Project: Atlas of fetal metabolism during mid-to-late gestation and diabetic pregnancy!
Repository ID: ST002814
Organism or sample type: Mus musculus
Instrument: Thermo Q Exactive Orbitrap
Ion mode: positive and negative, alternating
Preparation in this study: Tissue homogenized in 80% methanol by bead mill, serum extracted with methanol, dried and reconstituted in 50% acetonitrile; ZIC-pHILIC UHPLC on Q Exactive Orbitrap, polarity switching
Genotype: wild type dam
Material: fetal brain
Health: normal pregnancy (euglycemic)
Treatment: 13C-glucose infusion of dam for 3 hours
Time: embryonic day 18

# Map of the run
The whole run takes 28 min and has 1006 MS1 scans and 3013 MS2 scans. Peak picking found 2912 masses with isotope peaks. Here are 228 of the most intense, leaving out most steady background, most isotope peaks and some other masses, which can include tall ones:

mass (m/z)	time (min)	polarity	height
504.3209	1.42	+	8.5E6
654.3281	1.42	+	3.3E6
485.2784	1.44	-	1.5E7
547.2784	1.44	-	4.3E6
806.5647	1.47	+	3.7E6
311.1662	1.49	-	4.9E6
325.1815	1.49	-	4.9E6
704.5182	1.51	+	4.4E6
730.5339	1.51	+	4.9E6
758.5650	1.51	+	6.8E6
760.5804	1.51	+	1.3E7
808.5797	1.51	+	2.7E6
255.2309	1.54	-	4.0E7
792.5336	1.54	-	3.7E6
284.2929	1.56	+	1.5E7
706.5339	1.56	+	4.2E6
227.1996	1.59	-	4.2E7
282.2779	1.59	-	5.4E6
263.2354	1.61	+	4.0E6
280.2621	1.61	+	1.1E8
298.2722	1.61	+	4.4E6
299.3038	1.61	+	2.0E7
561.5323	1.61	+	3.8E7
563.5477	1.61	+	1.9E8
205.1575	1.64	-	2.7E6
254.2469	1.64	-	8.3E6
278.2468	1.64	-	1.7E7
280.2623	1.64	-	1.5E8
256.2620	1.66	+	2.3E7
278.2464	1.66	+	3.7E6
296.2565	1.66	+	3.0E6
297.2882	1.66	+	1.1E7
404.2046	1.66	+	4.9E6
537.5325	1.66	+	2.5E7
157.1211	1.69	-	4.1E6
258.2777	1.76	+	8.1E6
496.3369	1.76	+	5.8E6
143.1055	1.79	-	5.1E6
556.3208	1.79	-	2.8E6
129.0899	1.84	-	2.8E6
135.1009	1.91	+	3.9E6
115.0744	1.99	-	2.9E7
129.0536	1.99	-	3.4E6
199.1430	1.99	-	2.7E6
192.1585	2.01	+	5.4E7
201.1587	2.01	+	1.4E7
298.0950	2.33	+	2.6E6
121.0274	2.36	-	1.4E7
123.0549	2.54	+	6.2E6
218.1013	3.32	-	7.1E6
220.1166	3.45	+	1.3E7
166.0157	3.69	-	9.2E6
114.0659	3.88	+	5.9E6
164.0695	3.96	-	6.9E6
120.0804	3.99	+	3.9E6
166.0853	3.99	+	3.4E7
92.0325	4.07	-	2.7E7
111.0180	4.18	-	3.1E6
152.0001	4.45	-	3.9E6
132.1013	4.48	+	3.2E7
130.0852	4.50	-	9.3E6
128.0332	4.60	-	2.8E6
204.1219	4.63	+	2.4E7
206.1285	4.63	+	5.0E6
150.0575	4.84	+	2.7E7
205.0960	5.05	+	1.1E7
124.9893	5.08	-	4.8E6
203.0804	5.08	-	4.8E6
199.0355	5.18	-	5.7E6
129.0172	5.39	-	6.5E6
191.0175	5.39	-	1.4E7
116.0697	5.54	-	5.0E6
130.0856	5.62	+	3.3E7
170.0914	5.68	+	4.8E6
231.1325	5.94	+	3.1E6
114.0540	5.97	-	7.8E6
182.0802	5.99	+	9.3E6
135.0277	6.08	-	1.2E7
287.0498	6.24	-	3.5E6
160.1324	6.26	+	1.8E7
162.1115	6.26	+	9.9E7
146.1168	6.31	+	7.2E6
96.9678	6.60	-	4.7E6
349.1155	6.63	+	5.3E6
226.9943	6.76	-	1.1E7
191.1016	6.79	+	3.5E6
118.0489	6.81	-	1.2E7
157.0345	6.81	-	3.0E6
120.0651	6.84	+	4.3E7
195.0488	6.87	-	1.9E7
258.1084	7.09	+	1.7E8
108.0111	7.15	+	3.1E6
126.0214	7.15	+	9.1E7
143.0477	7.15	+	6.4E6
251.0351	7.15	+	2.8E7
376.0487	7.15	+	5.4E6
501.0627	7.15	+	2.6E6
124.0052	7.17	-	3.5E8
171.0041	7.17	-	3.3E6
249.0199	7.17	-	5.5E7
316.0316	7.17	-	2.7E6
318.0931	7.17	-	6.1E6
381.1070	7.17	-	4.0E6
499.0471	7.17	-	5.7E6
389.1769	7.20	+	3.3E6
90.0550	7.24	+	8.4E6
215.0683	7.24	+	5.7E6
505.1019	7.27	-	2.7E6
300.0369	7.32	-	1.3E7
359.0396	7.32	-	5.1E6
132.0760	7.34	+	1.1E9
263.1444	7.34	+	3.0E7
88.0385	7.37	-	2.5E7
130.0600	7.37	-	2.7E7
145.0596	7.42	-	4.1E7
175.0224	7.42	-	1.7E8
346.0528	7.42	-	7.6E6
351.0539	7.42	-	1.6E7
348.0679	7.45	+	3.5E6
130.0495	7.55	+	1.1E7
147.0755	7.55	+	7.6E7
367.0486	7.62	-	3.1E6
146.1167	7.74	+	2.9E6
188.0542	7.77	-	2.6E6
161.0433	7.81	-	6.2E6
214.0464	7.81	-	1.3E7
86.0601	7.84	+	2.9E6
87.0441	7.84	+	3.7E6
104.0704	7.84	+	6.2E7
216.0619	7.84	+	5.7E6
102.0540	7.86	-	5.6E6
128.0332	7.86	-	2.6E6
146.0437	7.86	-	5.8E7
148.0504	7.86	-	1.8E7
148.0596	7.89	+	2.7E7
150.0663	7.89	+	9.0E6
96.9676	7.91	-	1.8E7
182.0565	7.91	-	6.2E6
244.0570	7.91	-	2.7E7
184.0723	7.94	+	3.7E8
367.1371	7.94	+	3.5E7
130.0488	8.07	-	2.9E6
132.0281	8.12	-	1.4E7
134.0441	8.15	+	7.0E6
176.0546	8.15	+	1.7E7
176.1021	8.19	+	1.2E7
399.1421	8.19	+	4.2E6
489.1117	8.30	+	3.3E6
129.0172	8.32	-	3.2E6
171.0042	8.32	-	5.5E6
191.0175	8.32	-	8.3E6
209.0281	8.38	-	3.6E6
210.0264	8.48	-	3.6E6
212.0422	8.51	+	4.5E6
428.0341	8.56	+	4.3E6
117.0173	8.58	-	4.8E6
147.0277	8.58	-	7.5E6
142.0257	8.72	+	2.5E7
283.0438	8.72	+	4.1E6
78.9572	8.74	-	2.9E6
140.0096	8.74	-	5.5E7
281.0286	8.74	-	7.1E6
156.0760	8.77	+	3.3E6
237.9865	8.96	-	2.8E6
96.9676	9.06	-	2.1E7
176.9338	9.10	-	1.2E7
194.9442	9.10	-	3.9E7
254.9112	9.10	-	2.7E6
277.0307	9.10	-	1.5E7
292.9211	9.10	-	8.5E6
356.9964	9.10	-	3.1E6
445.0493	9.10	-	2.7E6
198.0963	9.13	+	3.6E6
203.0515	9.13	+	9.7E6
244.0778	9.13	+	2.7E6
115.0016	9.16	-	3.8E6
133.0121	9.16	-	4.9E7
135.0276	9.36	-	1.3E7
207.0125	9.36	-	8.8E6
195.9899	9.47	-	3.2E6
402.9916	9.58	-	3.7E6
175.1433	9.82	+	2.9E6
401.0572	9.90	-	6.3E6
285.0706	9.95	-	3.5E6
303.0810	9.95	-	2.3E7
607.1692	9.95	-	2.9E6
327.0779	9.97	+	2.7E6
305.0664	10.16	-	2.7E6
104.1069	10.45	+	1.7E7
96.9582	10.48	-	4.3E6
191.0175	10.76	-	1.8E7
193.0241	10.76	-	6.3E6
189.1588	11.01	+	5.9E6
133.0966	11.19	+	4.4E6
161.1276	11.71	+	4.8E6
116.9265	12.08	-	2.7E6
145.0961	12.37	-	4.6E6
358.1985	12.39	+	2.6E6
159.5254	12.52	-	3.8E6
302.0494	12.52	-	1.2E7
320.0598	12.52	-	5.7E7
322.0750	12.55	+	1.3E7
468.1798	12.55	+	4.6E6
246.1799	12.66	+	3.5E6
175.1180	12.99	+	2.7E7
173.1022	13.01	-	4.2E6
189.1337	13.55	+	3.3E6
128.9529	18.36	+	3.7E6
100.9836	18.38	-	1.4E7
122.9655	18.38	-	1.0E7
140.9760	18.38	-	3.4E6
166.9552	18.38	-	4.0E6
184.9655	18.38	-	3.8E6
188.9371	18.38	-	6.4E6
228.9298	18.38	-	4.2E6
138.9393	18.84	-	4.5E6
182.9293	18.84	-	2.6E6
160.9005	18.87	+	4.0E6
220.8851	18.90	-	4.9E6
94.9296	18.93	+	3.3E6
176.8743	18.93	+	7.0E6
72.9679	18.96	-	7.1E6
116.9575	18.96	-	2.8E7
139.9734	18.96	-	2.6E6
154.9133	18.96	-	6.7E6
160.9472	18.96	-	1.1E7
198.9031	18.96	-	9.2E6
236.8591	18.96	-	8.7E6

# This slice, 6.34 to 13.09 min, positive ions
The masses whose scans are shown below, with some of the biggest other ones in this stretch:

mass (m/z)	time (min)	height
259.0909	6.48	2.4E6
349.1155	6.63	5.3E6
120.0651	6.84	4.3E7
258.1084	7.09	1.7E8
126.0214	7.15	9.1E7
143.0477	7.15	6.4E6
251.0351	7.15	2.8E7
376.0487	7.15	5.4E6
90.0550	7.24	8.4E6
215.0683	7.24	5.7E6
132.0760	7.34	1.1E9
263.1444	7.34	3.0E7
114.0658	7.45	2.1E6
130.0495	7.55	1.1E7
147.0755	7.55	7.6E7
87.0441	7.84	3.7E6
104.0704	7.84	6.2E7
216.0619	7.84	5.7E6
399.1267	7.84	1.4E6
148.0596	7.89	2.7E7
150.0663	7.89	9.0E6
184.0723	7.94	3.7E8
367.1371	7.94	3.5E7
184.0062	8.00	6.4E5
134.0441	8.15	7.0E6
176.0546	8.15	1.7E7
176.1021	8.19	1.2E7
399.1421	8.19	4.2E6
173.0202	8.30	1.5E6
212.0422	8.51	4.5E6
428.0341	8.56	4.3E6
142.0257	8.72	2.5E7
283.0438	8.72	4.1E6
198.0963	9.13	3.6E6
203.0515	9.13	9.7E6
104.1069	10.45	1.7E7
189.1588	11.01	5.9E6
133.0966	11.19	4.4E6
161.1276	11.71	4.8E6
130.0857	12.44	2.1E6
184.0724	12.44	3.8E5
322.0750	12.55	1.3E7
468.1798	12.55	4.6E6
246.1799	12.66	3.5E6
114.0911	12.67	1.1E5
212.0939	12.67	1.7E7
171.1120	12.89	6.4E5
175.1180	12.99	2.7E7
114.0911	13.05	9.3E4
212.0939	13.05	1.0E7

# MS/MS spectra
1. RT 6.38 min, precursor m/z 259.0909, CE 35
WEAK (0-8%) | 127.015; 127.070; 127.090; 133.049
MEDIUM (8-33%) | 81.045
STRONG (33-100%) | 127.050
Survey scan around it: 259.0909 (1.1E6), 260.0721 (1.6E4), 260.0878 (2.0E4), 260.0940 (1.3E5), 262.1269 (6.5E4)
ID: Likely formula C10H14N2O6 ([M+H]+, ion C10H15N2O6+).
Structure candidates for C10H14N2O6 [M+H]+, most likely first: Imidazoleacetic acid riboside, O=C(O)Cc1cn(C2OC(CO)C(O)C2O)cn1: 0.45 | other: 0.55
Fragment ions: 81.045: C4H5N2+ | 127.050: C5H7N2O2+

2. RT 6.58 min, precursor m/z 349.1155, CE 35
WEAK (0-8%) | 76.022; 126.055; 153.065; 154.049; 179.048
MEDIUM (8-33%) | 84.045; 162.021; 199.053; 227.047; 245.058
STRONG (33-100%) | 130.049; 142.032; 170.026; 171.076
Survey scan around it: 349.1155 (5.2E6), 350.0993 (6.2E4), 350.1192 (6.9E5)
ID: Likely formula C12H20N4O6S ([M+H]+, ion C12H21N4O6S+). Class: Carboxylic acids and derivatives.
Fragment ions: 76.022: C2H6NS+ | 84.045: C4H6NO+ | 126.055: C6H8NO2+ | 130.049: C5H8NO3+ | 142.032: C6H8NOS+ | 153.065: C7H9N2O2+ | 154.049: C7H8NO3+ | 162.021: C5H8NO3S+ | 170.026: C7H8NO2S+ | 171.076: C7H11N2O3+ | 179.048: C5H11N2O3S+ | 199.053: C8H11N2O2S+ | 227.047: C9H11N2O3S+ | 245.058: C9H13N2O4S+

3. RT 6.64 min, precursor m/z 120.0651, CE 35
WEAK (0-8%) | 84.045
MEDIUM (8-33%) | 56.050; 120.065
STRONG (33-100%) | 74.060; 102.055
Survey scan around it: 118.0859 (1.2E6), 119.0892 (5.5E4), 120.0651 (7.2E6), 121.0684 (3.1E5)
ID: Likely formula C4H9NO3 ([M+H]+, ion C4H10NO3+). Class: Carboxylic acids and derivatives.
Structure candidates for C4H9NO3 [M+H]+, most likely first: threonine, CC(O)C(N)C(=O)O: 0.16 | other: 0.84
Fragment ions: 56.050: C3H6N+ (CH2O2 + H2O lost) | 74.060: C3H8NO+ (CH2O2 lost) | 84.045: C4H6NO+ (2 H2O lost) | 102.055: C4H8NO2+ (H2O lost) | 120.065: C4H10NO3+ (precursor)

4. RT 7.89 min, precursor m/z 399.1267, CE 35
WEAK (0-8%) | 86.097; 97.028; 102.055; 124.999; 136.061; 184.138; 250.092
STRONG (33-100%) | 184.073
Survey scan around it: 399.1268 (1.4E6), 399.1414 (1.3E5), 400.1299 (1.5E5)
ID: Ranked ion formulas (unconfirmed): C12H24N4O9P+, score 0.23. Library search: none.

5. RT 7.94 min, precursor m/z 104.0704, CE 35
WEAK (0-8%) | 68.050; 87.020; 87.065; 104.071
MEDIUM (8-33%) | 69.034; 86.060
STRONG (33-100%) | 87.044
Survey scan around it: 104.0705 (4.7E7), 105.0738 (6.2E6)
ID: Likely gamma-Aminobutyric acid, NCCCC(=O)O (C4H9NO2, [M+H]+).
Structure candidates for C4H9NO2 [M+H]+, most likely first: gamma-Aminobutyric acid, NCCCC(=O)O: 0.75 | other: 0.25
Fragment ions: 69.034: C4H5O+ (H2O + NH3 lost) | 86.060: C4H8NO+ (H2O lost) | 87.044: C4H7O2+ (NH3 lost) | 104.071: C4H10NO2+ (precursor)

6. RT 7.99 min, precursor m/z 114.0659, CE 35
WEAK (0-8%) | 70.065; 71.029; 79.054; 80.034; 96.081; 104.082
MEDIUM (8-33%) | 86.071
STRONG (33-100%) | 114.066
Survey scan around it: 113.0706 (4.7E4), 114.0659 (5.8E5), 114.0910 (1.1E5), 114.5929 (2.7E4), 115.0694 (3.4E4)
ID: Likely formula C4H7N3O ([M+H]+, ion C4H8N3O+). This scan alone may not settle the call.
Structure candidates, most likely first: Creatinine, CN1CC(=O)NC1=N as [M+H]+: 0.48 | Creatine, CN(CC(=O)O)C(=N)N as [M+H-H2O]+: 0.11 | other: 0.41
Fragment ions: 86.071: C3H8N3+ (CO lost) | 114.066: C4H8N3O+ (precursor)

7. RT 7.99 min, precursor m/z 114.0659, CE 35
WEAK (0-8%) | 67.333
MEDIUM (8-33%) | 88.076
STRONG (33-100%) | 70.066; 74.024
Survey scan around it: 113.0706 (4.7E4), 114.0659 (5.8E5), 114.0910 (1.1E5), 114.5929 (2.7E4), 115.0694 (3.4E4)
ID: Tentative composition C4H8N3O+. This scan alone may not settle the call. Much of the strong signal is not assigned to this ion.

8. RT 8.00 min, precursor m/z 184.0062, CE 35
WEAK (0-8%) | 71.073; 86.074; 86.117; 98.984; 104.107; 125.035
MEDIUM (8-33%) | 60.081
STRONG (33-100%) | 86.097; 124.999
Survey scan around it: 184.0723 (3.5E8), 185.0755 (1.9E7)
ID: Formula: undetermined. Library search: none. The spectrum may be mixed.

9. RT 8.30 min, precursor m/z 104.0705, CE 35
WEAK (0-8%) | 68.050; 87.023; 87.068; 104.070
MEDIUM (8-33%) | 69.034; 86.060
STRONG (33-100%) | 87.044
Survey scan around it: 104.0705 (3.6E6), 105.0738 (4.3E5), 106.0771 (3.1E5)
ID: Likely gamma-Aminobutyric acid, NCCCC(=O)O (C4H9NO2, [M+H]+).
Structure candidates for C4H9NO2 [M+H]+, most likely first: gamma-Aminobutyric acid, NCCCC(=O)O: 0.75 | other: 0.25
Fragment ions: 69.034: C4H5O+ (H2O + NH3 lost) | 86.060: C4H8NO+ (H2O lost) | 87.044: C4H7O2+ (NH3 lost) | 104.070: C4H10NO2+ (precursor)

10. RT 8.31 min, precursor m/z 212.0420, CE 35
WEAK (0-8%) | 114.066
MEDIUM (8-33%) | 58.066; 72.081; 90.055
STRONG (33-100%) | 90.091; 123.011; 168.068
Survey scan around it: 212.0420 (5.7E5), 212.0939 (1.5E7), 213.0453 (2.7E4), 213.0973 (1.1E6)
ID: Tentative composition C4H11N3O5P+. The spectrum may be mixed.

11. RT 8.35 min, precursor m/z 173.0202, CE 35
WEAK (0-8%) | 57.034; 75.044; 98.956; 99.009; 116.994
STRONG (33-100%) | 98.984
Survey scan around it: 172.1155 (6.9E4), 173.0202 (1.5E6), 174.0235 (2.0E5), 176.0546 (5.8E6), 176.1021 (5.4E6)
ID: Ranked ion formulas (unconfirmed): C5H10KO4+, score 0.10. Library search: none.

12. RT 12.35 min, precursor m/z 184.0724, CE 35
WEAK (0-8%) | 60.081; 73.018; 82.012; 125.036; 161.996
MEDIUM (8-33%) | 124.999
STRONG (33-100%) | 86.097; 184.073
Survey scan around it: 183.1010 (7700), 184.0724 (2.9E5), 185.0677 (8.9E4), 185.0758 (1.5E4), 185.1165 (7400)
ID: Phosphocholine, C[N+](C)(C)CCOP(=O)([O-])O; C5H15NO4P, [M]+. No standard was run.
Structure candidates for C5H14NO4P [M]+, most likely first: Phosphocholine, C[N+](C)(C)CCOP(=O)([O-])O: 0.95 | other: 0.05
Fragment ions: 60.081: C3H10N+ protonated trimethylamine | 86.097: C5H12N+ (H3PO4 lost) | 124.999: C2H6O4P+ (C3H9N lost) | 184.073: C5H15NO4P+ (precursor)

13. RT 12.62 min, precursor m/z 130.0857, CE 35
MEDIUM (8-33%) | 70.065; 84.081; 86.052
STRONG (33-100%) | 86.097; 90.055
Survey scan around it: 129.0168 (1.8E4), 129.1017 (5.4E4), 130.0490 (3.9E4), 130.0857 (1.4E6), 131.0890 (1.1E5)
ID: Composition C6H12NO2+; not identified further. Class: Carboxylic acids and derivatives.
Structure candidates for C6H11NO2 [M+H]+, most likely first: 2-(prop-1-en-2-ylamino)propanoic acid, C=C(C)NC(C)C(=O)O: 0.23 | other: 0.77
Fragment ions: 70.065: C4H8N+ (C2H4O2 lost) | 84.081: C5H10N+ (CH2O2 lost) | 86.097: C5H12N+ (CO2 lost) | 90.055: C3H8NO2+ (C3H4 lost)

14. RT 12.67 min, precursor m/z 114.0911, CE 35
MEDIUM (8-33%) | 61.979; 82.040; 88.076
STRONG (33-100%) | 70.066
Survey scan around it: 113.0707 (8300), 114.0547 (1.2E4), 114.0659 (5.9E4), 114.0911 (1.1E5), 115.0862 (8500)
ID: Composition C6H12NO+; not identified further.
Structure candidates for C6H11NO [M+H]+, most likely first: 2,4,5-trimethyl-2,5-dihydro-1,3-oxazole, CC1=NC(C)OC1C: 0.26 | other: 0.74
Fragment ions: 70.066: C4H8N+ (C2H4O lost) | 88.076: C4H10NO+ (C2H2 lost)

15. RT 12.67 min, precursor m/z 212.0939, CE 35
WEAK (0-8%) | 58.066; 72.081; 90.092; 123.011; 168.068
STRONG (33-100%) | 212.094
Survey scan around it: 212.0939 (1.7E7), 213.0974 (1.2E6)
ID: Composition C7H18NO4S+; not identified further. Class: Organic sulfonic acids and derivatives.
Fragment ions: 58.066: C3H8N+ | 72.081: C4H10N+ | 90.092: C4H12NO+ | 123.011: C3H7O3S+ (C4H11NO lost) | 168.068: C5H14NO3S+ (C2H4O lost) | 212.094: C7H18NO4S+ (precursor)

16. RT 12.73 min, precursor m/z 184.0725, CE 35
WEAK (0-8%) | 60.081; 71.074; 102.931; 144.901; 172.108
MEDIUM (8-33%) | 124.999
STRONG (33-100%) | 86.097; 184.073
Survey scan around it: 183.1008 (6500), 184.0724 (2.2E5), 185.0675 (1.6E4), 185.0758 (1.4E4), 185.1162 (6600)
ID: Phosphocholine, C[N+](C)(C)CCOP(=O)([O-])O; C5H15NO4P, [M]+. No standard was run.
Structure candidates for C5H14NO4P [M]+, most likely first: Phosphocholine, C[N+](C)(C)CCOP(=O)([O-])O: 0.96 | other: 0.04
Fragment ions: 60.081: C3H10N+ protonated trimethylamine | 86.097: C5H12N+ (H3PO4 lost) | 124.999: C2H6O4P+ (C3H9N lost) | 184.073: C5H15NO4P+ (precursor)

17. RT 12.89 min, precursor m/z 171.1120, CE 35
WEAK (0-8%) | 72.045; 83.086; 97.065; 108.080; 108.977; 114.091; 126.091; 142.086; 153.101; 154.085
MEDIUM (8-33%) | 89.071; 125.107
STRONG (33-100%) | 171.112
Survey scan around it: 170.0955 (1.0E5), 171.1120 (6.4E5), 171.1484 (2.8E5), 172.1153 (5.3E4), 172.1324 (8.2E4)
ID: Composition C8H15N2O2+; not identified further.
Structure candidates for C8H14N2O2 [M+H]+, most likely first: 1,5-diazecane-2,6-dione, O=C1CCCCNC(=O)CCN1: 0.10 | other: 0.90
Fragment ions: 72.045: C3H6NO+ (C5H9NO lost) | 83.086: C6H11+ (C2H4N2O2 lost) | 89.071: C3H9N2O+ (C5H6O lost) | 108.080: C7H10N+ (CH5NO2 lost) | 114.091: C6H12NO+ (C2H3NO lost) | 125.107: C7H13N2+ (CH2O2 lost) | 126.091: C7H12NO+ (CH3NO lost) | 142.086: C7H12NO2+ (CH3N lost) | 153.101: C8H13N2O+ (H2O lost) | 154.085: C8H12NO2+ (NH3 lost) | 171.112: C8H15N2O2+ (precursor)

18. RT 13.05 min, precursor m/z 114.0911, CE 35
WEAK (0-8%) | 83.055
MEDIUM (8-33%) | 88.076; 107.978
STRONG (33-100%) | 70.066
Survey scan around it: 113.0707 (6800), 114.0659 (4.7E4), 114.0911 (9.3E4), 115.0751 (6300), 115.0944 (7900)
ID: Composition C6H12NO+; not identified further.
Structure candidates for C6H11NO [M+H]+, most likely first: 2,4,5-trimethyl-2,5-dihydro-1,3-oxazole, CC1=NC(C)OC1C: 0.26 | other: 0.74
Fragment ions: 70.066: C4H8N+ (C2H4O lost) | 88.076: C4H10NO+ (C2H2 lost)

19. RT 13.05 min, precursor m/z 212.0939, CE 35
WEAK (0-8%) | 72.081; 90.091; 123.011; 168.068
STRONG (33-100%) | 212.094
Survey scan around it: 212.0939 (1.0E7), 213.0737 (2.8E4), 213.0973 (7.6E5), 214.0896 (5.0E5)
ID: Composition C7H18NO4S+; not identified further. Class: Organic sulfonic acids and derivatives.
Fragment ions: 72.081: C4H10N+ | 90.091: C4H12NO+ | 123.011: C3H7O3S+ (C4H11NO lost) | 168.068: C5H14NO3S+ (C2H4O lost) | 212.094: C7H18NO4S+ (precursor)

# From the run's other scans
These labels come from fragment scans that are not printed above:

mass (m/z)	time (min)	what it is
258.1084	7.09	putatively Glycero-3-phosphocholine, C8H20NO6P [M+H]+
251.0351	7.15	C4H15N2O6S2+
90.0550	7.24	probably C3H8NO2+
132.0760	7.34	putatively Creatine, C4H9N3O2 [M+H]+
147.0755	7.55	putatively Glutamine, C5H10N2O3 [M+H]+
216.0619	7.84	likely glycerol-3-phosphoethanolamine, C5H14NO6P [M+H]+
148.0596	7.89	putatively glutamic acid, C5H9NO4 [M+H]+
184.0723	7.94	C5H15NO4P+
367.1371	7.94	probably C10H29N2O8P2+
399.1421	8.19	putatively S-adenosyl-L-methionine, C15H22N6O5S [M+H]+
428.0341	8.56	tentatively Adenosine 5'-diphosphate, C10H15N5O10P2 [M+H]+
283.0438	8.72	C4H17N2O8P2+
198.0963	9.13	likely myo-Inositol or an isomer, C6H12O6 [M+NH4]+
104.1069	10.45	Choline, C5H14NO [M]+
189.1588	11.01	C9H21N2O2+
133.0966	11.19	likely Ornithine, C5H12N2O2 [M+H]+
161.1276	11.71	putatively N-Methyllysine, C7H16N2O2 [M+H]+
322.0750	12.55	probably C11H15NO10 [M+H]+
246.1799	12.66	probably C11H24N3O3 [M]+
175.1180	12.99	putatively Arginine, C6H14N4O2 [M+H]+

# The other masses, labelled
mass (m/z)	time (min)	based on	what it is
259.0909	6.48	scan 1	probably C10H14N2O6 [M+H]+
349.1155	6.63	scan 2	probably C12H20N4O6S [M+H]+
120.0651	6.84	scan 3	probably C4H9NO3 [M+H]+
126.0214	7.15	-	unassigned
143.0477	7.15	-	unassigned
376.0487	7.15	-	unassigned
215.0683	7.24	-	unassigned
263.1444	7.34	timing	probably [2M+H]+ of the molecule that gives 132.0760 (putatively Creatine)
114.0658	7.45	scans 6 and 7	probably C4H7N3O [M+H]+
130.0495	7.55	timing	probably [M+H-NH3]+ of the molecule that gives 147.0755 (putatively Glutamine)
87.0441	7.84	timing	probably [M+H-NH3]+ of the molecule that gives 104.0704 (likely gamma-Aminobutyric acid)
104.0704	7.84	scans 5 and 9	likely gamma-Aminobutyric acid, C4H9NO2 [M+H]+
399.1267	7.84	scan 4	unassigned
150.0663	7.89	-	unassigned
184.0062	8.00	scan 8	unassigned
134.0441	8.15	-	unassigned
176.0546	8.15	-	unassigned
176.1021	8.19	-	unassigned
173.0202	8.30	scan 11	unassigned
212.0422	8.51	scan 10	tentatively C4H11N3O5P+ (the spectrum may be mixed)
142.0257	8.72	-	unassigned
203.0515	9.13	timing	probably [M+Na]+ of the molecule that gives 198.0963 (likely myo-Inositol or an isomer)
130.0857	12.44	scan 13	C6H12NO2+
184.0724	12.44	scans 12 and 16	Phosphocholine, C5H15NO4P [M]+
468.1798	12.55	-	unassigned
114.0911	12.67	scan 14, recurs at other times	C6H12NO+ (perhaps background, or a peak's tail)
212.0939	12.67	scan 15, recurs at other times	C7H18NO4S+ (perhaps background, or a peak's tail)
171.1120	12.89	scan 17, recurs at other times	C8H15N2O2+ (perhaps background, or a peak's tail)
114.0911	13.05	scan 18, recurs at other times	C6H12NO+ (perhaps background, or a peak's tail)
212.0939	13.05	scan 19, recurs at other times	C7H18NO4S+ (perhaps background, or a peak's tail)

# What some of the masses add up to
- At 7.34 min, 2 masses probably come from one molecule, putatively Creatine (C4H9N3O2): 132.0760 [M+H]+ and 263.1444 [2M+H]+.
- At 7.55 min, 2 masses probably come from one molecule, putatively Glutamine (C5H10N2O3): 147.0755 [M+H]+ and 130.0495 [M+H-NH3]+.
- At 7.84 min, 2 masses probably come from one molecule, likely gamma-Aminobutyric acid (C4H9NO2): 104.0704 [M+H]+ and 87.0441 [M+H-NH3]+.
- At 9.13 min, 2 masses probably come from one molecule, likely myo-Inositol or an isomer (C6H12O6): 198.0963 [M+NH4]+ and 203.0515 [M+Na]+.